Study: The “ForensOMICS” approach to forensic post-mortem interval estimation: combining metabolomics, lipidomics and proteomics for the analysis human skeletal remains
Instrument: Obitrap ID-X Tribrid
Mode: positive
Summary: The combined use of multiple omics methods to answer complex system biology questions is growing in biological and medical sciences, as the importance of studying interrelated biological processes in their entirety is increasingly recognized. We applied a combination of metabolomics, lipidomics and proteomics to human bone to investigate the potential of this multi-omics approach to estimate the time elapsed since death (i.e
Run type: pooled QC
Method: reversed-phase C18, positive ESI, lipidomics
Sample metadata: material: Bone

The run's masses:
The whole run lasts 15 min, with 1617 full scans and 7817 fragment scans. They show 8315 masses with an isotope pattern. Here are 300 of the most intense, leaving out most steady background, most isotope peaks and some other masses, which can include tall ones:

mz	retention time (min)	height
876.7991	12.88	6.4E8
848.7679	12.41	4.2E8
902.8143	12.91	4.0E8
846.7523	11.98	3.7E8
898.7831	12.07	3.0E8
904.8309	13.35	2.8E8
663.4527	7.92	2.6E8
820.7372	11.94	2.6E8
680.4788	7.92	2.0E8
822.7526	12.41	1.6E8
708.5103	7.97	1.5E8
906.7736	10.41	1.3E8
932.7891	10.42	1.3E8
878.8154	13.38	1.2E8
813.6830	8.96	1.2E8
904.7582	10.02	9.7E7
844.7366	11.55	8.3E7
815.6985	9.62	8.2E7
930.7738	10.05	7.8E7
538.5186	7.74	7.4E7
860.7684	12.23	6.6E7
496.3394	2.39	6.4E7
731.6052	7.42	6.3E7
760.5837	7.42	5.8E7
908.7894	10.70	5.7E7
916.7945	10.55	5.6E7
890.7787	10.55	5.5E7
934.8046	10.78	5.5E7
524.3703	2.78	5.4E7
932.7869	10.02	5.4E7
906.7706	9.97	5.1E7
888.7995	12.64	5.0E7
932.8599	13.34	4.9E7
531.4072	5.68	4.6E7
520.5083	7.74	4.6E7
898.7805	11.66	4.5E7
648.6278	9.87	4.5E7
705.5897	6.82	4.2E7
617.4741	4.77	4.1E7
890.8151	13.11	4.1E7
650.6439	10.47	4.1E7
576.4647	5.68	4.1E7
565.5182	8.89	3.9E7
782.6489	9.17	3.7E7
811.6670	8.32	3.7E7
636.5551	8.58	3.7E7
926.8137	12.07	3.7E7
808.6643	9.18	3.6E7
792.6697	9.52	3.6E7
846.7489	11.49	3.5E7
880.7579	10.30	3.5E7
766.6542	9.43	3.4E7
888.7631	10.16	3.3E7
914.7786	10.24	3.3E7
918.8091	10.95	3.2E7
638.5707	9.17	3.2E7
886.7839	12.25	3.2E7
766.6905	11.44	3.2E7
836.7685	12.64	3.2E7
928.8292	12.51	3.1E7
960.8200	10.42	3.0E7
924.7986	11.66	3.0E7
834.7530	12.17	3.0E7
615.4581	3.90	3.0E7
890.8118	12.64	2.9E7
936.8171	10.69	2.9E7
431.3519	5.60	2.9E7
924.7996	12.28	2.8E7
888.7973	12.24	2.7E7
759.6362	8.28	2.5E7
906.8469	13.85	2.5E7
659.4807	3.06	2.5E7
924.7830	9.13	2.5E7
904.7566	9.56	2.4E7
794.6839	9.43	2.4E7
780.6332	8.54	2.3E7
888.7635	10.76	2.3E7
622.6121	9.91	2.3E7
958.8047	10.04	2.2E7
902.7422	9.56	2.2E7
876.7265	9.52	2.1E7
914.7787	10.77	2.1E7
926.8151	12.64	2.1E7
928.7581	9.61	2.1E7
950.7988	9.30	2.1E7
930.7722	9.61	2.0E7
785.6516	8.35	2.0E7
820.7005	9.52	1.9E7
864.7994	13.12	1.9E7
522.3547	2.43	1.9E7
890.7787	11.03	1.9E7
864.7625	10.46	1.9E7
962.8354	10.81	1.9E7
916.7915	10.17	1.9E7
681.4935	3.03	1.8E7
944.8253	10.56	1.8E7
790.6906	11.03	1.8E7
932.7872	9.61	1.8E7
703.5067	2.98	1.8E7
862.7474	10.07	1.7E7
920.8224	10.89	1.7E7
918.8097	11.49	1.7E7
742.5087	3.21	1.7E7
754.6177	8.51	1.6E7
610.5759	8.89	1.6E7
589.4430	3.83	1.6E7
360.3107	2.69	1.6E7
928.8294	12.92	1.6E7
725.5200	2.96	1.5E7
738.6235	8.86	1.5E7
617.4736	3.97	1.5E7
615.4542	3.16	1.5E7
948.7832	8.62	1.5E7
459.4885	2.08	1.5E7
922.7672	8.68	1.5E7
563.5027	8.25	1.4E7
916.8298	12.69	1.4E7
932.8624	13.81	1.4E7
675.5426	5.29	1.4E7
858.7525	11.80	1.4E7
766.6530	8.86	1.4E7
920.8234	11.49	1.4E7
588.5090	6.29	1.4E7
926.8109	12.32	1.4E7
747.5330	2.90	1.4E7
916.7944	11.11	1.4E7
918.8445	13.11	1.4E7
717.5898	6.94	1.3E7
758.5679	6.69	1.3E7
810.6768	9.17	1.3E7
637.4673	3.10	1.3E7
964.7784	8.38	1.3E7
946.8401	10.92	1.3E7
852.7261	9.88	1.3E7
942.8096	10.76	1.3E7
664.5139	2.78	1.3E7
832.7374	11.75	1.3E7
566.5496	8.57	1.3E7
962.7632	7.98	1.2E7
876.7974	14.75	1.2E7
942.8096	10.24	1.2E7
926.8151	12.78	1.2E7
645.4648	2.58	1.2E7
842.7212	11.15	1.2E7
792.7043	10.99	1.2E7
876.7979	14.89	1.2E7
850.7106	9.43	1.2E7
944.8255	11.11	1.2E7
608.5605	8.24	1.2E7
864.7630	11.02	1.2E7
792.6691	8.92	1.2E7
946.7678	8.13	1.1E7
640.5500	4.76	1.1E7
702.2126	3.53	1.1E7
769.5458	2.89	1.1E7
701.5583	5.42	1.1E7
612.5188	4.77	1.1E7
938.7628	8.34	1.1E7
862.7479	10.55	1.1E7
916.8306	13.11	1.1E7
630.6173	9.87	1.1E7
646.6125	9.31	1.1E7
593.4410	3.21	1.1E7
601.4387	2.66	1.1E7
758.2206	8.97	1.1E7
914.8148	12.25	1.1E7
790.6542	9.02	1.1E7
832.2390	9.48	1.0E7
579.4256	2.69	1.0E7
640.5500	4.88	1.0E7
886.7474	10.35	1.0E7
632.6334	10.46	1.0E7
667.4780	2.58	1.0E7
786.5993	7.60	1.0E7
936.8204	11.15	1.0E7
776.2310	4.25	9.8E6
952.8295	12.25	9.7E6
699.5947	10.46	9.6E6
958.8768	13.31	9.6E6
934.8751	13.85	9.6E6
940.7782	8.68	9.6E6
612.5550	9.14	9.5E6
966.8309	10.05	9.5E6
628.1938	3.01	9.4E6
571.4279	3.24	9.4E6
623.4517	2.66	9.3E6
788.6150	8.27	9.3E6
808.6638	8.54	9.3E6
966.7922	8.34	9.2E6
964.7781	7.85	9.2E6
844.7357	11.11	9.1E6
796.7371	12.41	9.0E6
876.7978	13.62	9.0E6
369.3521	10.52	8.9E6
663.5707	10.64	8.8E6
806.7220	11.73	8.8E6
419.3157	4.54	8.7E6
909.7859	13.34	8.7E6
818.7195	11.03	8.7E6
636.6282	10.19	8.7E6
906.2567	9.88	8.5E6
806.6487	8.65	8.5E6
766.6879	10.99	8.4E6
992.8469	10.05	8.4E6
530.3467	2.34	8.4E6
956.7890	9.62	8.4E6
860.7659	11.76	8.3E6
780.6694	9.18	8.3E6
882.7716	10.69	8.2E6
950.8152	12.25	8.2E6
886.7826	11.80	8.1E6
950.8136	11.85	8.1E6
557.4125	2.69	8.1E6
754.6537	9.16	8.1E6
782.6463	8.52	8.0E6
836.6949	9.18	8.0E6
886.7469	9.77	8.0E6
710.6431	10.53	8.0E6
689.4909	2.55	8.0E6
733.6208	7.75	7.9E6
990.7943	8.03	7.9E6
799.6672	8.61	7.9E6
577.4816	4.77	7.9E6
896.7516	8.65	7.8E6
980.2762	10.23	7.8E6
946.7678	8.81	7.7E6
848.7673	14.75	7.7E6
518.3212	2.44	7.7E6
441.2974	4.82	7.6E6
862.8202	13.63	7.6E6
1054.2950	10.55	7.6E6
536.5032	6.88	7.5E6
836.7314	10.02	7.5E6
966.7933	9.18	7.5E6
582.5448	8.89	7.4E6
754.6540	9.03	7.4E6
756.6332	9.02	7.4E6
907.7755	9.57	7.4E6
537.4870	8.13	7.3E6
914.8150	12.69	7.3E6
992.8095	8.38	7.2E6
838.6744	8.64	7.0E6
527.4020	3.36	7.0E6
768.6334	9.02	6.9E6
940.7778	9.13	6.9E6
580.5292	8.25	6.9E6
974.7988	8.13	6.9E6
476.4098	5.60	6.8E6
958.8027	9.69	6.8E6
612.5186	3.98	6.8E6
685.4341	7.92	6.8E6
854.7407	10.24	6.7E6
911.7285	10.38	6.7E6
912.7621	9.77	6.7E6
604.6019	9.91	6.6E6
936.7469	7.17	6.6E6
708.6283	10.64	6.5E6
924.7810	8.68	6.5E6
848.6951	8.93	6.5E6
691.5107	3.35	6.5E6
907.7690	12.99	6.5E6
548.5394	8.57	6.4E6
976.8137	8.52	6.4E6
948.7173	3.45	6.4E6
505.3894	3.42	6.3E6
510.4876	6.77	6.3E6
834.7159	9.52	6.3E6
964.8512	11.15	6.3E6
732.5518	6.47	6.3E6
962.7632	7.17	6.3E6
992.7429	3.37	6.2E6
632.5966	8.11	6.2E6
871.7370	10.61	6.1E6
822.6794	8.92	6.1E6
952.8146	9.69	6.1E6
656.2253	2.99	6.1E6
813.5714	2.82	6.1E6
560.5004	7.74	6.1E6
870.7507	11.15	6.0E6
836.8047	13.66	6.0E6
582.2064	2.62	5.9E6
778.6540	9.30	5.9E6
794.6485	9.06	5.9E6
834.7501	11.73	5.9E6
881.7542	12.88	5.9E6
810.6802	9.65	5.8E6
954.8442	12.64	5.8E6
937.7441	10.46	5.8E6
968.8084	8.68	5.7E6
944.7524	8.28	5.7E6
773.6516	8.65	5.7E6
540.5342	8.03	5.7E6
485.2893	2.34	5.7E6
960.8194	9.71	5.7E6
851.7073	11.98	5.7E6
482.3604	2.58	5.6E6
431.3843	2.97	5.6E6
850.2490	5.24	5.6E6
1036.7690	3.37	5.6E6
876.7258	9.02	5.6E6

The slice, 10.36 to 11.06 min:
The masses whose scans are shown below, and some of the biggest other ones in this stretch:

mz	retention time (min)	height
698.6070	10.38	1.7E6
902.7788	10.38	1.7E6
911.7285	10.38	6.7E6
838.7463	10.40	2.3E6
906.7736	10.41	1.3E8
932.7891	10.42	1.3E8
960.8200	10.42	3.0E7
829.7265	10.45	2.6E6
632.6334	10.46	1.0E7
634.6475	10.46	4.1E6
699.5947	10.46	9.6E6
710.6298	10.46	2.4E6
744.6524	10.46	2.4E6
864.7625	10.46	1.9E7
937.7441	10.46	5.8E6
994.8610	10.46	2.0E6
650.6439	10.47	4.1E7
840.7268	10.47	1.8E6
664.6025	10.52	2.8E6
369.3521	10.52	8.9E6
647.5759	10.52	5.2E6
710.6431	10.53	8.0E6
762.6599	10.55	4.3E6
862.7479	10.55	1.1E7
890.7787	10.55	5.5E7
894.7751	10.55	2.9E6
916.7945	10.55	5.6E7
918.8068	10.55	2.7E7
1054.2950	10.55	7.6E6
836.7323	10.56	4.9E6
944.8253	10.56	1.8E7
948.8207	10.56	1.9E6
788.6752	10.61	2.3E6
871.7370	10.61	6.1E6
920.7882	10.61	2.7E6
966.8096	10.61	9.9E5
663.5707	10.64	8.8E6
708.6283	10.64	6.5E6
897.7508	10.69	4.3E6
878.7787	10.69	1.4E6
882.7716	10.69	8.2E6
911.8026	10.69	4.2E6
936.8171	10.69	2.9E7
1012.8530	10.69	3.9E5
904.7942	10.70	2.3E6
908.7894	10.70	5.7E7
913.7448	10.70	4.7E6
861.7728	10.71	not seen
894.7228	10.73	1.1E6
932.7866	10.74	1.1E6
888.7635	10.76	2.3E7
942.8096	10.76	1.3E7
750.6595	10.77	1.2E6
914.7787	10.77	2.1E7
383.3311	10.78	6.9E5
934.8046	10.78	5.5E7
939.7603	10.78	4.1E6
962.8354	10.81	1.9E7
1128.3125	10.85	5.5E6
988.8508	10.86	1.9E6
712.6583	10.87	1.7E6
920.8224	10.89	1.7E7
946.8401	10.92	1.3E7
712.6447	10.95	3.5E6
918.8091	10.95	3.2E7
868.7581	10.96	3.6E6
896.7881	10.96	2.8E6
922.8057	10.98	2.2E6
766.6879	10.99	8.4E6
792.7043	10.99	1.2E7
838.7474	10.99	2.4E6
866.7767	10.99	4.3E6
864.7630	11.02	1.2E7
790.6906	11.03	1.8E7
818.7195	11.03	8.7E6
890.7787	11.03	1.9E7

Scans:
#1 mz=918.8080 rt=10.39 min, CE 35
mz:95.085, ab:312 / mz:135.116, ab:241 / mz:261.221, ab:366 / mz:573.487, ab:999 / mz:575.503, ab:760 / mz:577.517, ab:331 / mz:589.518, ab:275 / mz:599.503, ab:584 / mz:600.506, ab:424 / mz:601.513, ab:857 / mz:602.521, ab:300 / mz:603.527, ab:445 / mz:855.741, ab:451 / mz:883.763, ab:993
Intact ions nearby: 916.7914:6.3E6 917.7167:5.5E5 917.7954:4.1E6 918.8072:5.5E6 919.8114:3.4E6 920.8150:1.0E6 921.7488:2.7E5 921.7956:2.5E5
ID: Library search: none. Formula: undetermined. Low-mass fragments fit 135.116 C10H15+, 95.085 C7H11+.

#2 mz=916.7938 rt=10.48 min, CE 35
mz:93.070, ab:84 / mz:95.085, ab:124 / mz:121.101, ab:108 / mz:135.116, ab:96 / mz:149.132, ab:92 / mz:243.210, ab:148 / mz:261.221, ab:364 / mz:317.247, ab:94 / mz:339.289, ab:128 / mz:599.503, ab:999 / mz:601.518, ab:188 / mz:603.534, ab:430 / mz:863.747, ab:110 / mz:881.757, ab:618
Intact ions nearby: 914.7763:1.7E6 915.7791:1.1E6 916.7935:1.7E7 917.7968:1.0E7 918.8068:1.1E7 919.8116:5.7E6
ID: Tentative: TG 54:4;O (C57H102O7, [M+NH4]+).

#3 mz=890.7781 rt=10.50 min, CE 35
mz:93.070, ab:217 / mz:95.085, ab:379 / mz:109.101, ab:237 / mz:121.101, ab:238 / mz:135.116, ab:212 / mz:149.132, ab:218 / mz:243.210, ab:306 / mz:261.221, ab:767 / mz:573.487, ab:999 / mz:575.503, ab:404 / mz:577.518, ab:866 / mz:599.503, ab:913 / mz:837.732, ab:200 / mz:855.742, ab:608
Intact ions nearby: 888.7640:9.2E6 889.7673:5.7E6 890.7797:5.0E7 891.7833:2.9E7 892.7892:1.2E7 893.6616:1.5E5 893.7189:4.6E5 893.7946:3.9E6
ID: Fragments: 855.742 C55H99O6+, 577.518 C37H69O4+, 575.503 C37H67O4+, 573.487 C37H65O4+, 261.221 C18H29O+, 95.085 C7H11+. C55H104NO7+; most likely C55H100O7 as [M+NH4]+. No structure assigned. Estimated probability 0.96.

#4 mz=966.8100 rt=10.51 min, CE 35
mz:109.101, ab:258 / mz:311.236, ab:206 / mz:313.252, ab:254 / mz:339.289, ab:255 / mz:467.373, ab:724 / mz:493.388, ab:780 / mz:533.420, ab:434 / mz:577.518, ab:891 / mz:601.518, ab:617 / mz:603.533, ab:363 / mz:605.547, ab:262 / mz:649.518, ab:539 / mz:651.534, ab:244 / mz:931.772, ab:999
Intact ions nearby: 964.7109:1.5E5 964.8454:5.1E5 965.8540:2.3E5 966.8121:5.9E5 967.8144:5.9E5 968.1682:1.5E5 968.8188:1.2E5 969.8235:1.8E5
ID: Best ion formula, uncertain: C59H109NNaO7+. This ion alone may not settle the call. Estimated probability 0.86.

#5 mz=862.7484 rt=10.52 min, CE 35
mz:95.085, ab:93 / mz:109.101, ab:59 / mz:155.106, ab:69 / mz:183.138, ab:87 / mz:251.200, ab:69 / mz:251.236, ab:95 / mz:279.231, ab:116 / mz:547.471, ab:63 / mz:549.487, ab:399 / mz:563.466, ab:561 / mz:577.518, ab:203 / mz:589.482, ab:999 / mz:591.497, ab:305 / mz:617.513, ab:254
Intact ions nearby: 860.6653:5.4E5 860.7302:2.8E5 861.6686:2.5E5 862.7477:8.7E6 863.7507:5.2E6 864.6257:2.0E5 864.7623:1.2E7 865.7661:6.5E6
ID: Best ion formula, uncertain: C53H100NO7+.

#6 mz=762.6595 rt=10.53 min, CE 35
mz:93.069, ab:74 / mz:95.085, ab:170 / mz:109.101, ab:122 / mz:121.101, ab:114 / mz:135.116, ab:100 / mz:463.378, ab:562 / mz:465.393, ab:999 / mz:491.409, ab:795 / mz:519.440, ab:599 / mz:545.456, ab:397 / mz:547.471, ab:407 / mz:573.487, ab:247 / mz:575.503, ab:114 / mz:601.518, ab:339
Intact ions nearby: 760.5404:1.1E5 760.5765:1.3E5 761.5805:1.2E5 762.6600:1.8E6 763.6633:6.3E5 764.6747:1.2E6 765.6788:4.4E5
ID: Fragment formulas: 519.440 C33H59O4+, 491.409 C31H55O4+, 465.393 C29H53O4+, 463.378 C29H51O4+. triacylglycerol; TG 44:3; C47H84O6; [M+NH4]+. Only the total of carbons and double bonds is known.

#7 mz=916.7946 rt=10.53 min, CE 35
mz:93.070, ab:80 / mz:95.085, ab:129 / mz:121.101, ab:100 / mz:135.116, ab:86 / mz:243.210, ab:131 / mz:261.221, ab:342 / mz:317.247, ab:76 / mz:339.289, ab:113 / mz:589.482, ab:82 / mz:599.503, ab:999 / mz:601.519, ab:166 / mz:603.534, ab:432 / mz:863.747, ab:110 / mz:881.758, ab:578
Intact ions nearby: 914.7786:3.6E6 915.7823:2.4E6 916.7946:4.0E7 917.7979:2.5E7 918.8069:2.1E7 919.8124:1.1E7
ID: Assigned product ions: 881.758 C57H101O6+, 603.534 C39H71O4+, 601.519 C39H69O4+, 599.503 C39H67O4+, 261.221 C18H29O+, 243.210 C18H27+. [M+NH4]+ of C57H102O7. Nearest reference: TG 54:4;O; the fit is partial.

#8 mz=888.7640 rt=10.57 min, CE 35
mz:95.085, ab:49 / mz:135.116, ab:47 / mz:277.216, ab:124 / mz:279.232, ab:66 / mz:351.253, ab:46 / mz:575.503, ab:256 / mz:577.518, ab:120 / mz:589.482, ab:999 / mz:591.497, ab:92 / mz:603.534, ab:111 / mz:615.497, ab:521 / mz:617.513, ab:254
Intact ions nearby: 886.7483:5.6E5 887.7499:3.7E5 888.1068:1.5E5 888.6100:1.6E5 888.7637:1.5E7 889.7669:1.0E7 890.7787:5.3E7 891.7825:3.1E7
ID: C55H102NO7+; most likely C55H98O7 as [M+NH4]+. No structure assigned. Estimated probability 0.95.

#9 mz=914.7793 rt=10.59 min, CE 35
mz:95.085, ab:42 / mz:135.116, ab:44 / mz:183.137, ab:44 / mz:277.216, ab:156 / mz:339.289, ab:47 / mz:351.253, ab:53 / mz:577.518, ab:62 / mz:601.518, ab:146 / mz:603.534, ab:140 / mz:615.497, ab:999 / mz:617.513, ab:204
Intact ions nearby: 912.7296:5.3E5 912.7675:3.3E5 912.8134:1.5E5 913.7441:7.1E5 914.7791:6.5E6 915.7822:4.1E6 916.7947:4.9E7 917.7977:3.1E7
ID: Best ion formula, uncertain: C57H104NO7+.

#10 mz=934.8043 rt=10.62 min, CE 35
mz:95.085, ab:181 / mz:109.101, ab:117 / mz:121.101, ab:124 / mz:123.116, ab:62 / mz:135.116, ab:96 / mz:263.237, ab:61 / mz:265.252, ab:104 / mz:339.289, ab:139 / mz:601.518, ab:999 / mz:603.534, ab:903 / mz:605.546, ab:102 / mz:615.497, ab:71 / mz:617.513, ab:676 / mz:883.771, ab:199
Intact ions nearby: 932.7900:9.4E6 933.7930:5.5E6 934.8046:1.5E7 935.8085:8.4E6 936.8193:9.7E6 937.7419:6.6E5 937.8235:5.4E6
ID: Assigned product ions: 603.534 C39H71O4+, 601.518 C39H69O4+. C57H108NO8+; most likely C57H104O8 as [M+NH4]+. No structure assigned. Estimated probability 0.96. Likely class: Glycerolipids.

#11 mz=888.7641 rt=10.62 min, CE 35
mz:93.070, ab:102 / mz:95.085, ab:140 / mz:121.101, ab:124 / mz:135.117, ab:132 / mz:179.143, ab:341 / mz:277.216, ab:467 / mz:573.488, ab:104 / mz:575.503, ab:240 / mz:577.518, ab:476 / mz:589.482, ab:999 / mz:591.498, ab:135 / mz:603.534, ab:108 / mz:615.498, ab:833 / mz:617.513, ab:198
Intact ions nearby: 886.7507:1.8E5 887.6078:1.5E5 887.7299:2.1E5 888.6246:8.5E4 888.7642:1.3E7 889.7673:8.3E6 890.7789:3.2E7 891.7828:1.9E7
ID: Assigned ions: 615.498 C39H67O5+, 589.482 C37H65O5+. C55H102NO7+; most likely C55H98O7 as [M+NH4]+. No structure assigned. Estimated probability 1.00. Likely class: Glycerolipids.

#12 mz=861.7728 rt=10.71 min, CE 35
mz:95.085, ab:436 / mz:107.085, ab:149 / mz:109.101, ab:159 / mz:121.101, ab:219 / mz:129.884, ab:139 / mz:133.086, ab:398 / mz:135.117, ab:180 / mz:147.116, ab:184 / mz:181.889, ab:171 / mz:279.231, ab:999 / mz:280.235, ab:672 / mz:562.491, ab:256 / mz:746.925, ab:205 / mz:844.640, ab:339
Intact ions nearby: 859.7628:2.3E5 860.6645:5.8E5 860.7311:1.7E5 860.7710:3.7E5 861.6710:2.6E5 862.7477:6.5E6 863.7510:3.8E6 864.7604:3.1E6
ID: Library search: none. Formula: undetermined. Low-mass fragments fit 147.116 C11H15+, 135.117 C10H15+, 133.086 C6H13O3+, 121.101 C9H13+, 95.085 C7H11+.

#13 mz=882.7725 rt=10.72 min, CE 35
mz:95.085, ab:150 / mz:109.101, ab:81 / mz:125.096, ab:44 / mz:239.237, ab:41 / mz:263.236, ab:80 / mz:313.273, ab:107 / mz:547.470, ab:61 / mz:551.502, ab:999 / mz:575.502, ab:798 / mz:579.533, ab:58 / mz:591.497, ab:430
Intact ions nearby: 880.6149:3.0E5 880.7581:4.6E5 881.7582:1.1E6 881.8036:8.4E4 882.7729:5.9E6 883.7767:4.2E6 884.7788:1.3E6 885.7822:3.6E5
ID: Assigned product ions: 551.502 C35H67O4+, 313.273 C19H37O3+, 263.236 C18H31O+, 125.096 C8H13O+, 109.101 C8H13+. Tentative: TG 50:1;O2 (C53H100O8, [M+NH4]+). Class: triacylglycerol.

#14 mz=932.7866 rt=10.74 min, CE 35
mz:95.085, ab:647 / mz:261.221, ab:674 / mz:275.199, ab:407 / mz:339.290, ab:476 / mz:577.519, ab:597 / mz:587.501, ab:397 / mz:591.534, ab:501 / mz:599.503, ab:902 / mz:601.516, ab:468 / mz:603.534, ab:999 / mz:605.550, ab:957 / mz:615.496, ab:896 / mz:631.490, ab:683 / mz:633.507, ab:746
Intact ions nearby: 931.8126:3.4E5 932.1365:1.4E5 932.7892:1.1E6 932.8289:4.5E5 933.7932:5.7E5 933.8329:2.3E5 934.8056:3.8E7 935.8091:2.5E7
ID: Ion formula C57H106NO8+; adduct and structure open. Estimated probability 0.96. Likely class: Glycerolipids. A better scan would help confirm this.

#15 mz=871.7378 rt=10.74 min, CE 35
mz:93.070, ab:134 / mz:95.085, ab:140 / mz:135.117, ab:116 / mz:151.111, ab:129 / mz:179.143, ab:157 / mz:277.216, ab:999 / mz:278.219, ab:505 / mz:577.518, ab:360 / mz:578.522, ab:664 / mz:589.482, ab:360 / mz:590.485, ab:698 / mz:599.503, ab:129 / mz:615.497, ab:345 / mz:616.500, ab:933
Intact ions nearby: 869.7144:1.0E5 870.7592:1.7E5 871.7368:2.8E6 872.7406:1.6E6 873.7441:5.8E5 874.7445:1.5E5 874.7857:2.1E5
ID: Assigned product ions: 615.497 C39H67O5+, 589.482 C37H65O5+, 577.518 C37H69O4+, 277.216 C18H29O2+, 179.143 C12H19O+, 95.085 C7H11+. C55H99O7+; most likely C55H98O7 as [M+H]+. No structure assigned. Estimated probability 0.89.

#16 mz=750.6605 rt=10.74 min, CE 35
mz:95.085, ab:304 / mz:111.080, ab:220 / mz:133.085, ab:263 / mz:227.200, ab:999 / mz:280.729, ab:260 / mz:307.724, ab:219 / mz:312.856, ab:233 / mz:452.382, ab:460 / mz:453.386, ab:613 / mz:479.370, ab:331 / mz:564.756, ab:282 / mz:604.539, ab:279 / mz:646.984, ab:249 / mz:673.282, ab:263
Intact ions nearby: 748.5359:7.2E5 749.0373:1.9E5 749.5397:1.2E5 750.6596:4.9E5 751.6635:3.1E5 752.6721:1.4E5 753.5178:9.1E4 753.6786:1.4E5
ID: Best ion formula, uncertain: C46H88NO6+. A better scan would help confirm this.

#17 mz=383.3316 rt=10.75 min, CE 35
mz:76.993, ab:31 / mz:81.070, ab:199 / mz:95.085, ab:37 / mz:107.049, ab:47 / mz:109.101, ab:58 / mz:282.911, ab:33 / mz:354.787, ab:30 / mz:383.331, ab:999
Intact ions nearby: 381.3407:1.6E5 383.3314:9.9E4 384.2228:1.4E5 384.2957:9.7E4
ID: C27H43O+; most likely C27H42O as [M+H]+. No structure assigned. Estimated probability 0.80.
Ranked candidates for C27H42O [M+H]+:
0.10 3,5-cholestadien-7-one, CC(C)CCCC(C)C1CCC2C3C(=O)C=C4C=CCCC4(C)C3CCC12C
0.10 CC(C)CCCC(C)C1CCC2C3=CC=C4CC(=O)CCC4(C)C3CCC21C
0.10 CC(C)CCCC(C)C1CCC2C3=CC(=O)C45CC4CCC5(C)C3CCC21C
0.06 CC(C)CCCC(C)C1CCC2C3C(C=O)=C4C=CCCC4(C)C3CCC12C
0.06 CC(C)CCCC(C)C1CCC2C3=CC(=O)C4CC=CCC4(C)C3CCC21C
0.58 something else

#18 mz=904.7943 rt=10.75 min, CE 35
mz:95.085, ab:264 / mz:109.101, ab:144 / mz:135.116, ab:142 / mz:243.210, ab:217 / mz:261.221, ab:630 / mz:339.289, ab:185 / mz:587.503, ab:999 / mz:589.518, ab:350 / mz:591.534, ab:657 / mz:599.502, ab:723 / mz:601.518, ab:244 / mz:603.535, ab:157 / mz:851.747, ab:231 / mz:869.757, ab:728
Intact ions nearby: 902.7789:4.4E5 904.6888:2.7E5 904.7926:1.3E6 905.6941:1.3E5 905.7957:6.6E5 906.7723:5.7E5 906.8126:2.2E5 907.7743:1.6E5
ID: Fragment formulas: 869.757 C56H101O6+, 591.534 C38H71O4+, 589.518 C38H69O4+, 587.503 C38H67O4+, 261.221 C18H29O+, 95.085 C7H11+. Best ion formula, uncertain: C56H106NO7+.

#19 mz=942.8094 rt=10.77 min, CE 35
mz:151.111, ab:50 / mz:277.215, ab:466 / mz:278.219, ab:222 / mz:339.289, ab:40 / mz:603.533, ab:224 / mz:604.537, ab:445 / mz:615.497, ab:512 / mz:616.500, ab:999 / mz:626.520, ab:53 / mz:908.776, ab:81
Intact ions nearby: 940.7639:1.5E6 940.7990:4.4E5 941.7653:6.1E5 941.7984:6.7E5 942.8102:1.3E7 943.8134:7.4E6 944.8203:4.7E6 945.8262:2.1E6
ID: Best ion formula, uncertain: C59H108NO7+. A better scan would help confirm this.

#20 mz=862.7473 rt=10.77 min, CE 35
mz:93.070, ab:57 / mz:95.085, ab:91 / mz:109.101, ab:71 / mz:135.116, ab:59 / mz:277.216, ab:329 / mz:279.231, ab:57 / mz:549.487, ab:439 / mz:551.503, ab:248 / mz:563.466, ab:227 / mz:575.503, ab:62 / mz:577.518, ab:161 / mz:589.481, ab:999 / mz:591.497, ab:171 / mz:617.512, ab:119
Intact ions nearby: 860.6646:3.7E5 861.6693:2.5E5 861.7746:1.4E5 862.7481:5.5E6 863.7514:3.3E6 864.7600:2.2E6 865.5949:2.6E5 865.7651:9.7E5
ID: Best ion formula, uncertain: C53H100NO7+.

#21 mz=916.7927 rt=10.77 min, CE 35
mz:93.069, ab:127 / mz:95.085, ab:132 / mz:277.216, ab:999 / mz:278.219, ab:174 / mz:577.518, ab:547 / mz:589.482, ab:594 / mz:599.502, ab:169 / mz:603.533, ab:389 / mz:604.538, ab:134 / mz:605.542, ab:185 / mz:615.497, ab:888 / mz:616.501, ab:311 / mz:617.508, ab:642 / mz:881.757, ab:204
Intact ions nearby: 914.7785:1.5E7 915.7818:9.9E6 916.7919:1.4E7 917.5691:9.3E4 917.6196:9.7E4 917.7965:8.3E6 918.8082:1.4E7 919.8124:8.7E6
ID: Fragment formulas: 615.497 C39H67O5+, 589.482 C37H65O5+, 277.216 C18H29O2+. Best ion formula, uncertain: C57H106NO7+.

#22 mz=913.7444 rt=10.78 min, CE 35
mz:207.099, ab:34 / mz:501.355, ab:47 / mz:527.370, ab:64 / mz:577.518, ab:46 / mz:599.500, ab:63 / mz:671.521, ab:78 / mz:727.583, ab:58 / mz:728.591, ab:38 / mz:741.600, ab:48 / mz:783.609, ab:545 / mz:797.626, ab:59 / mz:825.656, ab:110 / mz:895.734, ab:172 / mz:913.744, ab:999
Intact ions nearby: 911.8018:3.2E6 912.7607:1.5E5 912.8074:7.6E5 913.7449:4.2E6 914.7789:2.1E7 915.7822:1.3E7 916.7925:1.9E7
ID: Best ion formula, uncertain: C55H102NaO8+.

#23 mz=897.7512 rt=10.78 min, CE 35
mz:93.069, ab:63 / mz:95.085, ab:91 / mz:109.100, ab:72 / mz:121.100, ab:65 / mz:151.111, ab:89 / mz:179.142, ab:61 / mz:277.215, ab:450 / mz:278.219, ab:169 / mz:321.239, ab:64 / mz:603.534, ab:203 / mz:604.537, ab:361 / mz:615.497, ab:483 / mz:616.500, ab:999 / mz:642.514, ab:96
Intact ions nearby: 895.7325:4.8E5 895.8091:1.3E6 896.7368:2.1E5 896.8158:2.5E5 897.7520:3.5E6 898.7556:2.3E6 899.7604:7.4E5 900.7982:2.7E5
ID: Ion formula C57H101O7+; adduct and structure open. This ion alone may not settle the call.

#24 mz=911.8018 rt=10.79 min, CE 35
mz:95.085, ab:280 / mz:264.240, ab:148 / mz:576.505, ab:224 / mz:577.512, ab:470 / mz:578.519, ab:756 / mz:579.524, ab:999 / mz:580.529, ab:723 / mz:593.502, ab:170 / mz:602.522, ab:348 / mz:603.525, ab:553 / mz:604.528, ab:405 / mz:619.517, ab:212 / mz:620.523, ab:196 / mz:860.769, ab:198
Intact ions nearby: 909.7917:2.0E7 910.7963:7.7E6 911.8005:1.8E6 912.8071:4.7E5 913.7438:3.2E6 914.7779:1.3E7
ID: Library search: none. Formula: undetermined. Low-mass fragments fit 95.085 C7H11+.

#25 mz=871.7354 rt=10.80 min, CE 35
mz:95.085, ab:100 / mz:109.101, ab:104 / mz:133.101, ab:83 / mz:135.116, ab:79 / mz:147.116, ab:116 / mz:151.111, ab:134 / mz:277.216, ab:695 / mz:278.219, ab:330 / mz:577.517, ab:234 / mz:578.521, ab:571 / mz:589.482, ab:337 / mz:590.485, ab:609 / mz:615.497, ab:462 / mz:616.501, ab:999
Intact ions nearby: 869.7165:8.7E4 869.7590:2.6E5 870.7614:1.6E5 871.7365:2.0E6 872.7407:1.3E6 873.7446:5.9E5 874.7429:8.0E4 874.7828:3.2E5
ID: Best ion formula, uncertain: C53H100NaO7+.

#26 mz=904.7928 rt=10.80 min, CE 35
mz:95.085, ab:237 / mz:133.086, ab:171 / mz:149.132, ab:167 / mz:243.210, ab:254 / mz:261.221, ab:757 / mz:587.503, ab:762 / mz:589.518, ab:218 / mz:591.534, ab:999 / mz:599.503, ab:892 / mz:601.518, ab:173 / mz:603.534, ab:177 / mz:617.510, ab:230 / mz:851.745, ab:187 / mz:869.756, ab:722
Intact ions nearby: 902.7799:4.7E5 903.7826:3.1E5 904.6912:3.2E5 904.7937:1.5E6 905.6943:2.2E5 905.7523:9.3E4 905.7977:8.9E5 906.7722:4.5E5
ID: Best ion formula, uncertain: C56H106NO7+.

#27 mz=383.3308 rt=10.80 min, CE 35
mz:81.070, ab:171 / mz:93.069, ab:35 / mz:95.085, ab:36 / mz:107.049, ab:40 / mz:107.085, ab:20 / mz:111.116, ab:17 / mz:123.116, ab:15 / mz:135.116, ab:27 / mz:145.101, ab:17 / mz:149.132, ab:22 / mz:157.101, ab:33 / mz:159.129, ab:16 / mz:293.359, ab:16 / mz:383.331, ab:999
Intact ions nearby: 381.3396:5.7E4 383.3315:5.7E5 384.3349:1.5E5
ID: Ion formula C27H43O+; adduct and structure open. Estimated probability 1.00. Likely class: Steroids and steroid derivatives.

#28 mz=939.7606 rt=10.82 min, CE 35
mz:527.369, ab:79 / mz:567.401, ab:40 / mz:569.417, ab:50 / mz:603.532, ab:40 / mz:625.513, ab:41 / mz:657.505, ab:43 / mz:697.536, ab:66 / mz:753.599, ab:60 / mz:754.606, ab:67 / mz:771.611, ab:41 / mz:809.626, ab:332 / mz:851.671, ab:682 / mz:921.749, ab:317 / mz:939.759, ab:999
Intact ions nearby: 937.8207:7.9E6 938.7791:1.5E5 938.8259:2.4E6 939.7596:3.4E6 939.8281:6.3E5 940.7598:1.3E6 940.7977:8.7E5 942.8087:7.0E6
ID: Best ion formula, uncertain: C57H104NaO8+.

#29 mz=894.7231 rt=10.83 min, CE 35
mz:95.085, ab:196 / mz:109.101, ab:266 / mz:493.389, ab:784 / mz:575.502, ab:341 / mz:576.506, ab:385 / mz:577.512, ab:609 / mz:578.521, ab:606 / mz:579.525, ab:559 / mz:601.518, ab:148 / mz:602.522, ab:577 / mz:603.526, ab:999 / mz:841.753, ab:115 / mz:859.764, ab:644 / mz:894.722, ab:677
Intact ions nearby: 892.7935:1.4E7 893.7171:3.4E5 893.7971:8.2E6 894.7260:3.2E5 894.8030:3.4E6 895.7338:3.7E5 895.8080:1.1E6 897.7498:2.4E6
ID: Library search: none. Formula: undetermined. Low-mass fragments fit 109.101 C8H13+, 95.085 C7H11+. The spectrum may be mixed.

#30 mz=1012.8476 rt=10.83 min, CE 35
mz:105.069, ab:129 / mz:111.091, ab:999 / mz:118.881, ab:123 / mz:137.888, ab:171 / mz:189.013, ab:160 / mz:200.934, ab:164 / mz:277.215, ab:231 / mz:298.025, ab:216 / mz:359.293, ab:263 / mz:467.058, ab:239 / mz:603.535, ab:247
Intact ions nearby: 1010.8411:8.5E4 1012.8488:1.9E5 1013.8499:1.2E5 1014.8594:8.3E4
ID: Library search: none. Formula: undetermined. Low-mass fragments fit 111.091 C6H11N2+, 105.069 C8H9+.

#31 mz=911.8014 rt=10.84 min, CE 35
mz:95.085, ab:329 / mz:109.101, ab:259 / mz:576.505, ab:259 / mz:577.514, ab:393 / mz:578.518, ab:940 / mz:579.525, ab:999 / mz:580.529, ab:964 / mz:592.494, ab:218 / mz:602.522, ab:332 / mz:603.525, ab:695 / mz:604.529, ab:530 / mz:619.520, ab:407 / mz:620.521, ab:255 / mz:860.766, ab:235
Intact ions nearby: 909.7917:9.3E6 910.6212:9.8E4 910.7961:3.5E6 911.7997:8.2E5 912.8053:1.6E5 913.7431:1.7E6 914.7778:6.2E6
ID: Best ion formula, uncertain: C54H107N2O8+. This spectrum alone may not be enough to confirm it.

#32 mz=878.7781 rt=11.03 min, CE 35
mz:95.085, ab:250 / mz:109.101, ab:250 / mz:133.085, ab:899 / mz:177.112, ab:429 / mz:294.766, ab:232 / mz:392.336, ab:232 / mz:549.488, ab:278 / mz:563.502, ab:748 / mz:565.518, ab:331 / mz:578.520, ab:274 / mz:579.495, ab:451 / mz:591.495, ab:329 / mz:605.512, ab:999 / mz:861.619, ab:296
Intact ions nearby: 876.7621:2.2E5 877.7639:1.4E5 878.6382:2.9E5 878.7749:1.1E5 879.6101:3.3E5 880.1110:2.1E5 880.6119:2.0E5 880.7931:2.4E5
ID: Fragment formulas: 605.512 C38H69O5+, 563.502 C36H67O4+. Ion formula C54H104NO7+; adduct and structure open. Estimated probability 0.95. Likely class: Glycerolipids.

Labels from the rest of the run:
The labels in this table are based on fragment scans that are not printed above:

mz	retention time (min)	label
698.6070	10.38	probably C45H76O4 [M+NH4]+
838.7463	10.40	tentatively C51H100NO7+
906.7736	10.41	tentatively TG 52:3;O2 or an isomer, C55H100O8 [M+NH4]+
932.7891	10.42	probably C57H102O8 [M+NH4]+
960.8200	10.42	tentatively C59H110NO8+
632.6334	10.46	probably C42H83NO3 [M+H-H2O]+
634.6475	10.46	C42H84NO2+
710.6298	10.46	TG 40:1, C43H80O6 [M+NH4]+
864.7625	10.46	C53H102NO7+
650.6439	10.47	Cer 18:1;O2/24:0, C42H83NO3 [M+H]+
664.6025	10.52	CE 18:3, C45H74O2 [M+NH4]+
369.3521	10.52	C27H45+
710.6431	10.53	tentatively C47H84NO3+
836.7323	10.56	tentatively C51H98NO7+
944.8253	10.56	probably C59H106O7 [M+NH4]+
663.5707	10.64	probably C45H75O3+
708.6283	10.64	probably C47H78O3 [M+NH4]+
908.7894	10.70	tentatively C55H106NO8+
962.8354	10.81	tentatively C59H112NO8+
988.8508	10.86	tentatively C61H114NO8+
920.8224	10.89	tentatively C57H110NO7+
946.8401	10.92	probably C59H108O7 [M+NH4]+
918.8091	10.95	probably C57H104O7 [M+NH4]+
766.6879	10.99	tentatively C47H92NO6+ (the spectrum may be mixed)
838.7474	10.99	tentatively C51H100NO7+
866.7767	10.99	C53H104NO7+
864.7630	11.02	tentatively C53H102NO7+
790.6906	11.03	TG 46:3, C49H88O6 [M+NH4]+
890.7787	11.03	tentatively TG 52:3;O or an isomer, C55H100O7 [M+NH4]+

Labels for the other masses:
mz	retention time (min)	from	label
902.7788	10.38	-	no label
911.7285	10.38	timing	probably [M+Na]+ of the molecule that gives 906.7736 (tentatively TG 52:3;O2 or an isomer)
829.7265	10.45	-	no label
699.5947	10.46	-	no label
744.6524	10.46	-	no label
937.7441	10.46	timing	probably [M+Na]+ of the molecule that gives 932.7891 (C57H102O8)
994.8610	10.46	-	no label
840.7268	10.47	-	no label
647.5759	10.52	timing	probably [M+H]+ of the molecule that gives 664.6025 (CE 18:3)
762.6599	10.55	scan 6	TG 44:3, C47H84O6 [M+NH4]+
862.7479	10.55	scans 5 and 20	tentatively C53H100NO7+
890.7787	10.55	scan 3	probably C55H100O7 [M+NH4]+
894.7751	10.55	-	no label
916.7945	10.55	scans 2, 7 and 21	tentatively TG 54:4;O or an isomer, C57H102O7 [M+NH4]+
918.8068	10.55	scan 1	no label
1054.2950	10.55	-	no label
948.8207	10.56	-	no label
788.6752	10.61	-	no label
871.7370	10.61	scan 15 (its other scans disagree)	probably C55H98O7 [M+H]+
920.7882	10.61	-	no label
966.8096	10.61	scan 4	tentatively C59H109NNaO7+
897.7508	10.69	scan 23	probably C57H101O7+
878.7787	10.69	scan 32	C54H104NO7+
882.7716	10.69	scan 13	tentatively TG 50:1;O2 or an isomer, C53H100O8 [M+NH4]+
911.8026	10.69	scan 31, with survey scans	probably an isotope peak of 908.7894, and not the ion that its scan alone suggests
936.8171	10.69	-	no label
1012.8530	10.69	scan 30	no label
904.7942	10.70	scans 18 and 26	tentatively C56H106NO7+
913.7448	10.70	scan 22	tentatively C55H102NaO8+
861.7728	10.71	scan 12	no label
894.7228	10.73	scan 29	no label
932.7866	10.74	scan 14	probably C57H106NO8+
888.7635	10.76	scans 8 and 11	probably C55H98O7 [M+NH4]+
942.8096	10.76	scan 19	tentatively C59H108NO7+
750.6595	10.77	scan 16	tentatively C46H88NO6+
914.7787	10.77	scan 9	tentatively C57H104NO7+
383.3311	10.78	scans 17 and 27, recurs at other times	probably C27H42O [M+H]+ (perhaps background, or a peak's tail)
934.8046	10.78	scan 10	probably C57H104O8 [M+NH4]+
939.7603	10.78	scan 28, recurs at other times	tentatively C57H104NaO8+ (perhaps background, or a peak's tail)
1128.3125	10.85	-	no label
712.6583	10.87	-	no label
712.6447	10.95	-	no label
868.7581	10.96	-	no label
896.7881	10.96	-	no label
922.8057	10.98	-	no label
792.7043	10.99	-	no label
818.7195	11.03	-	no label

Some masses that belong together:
- At 10.41 min, 2 masses probably come from one molecule, tentatively TG 52:3;O2 or an isomer (C55H100O8): 906.7736 [M+NH4]+ and 911.7285 [M+Na]+.
- At 10.42 min, 2 masses probably come from one molecule, C57H102O8: 932.7891 [M+NH4]+ and 937.7441 [M+Na]+.
- At 10.52 min, 2 masses probably come from one molecule, CE 18:3 (C45H74O2): 664.6025 [M+NH4]+ and 647.5759 [M+H]+.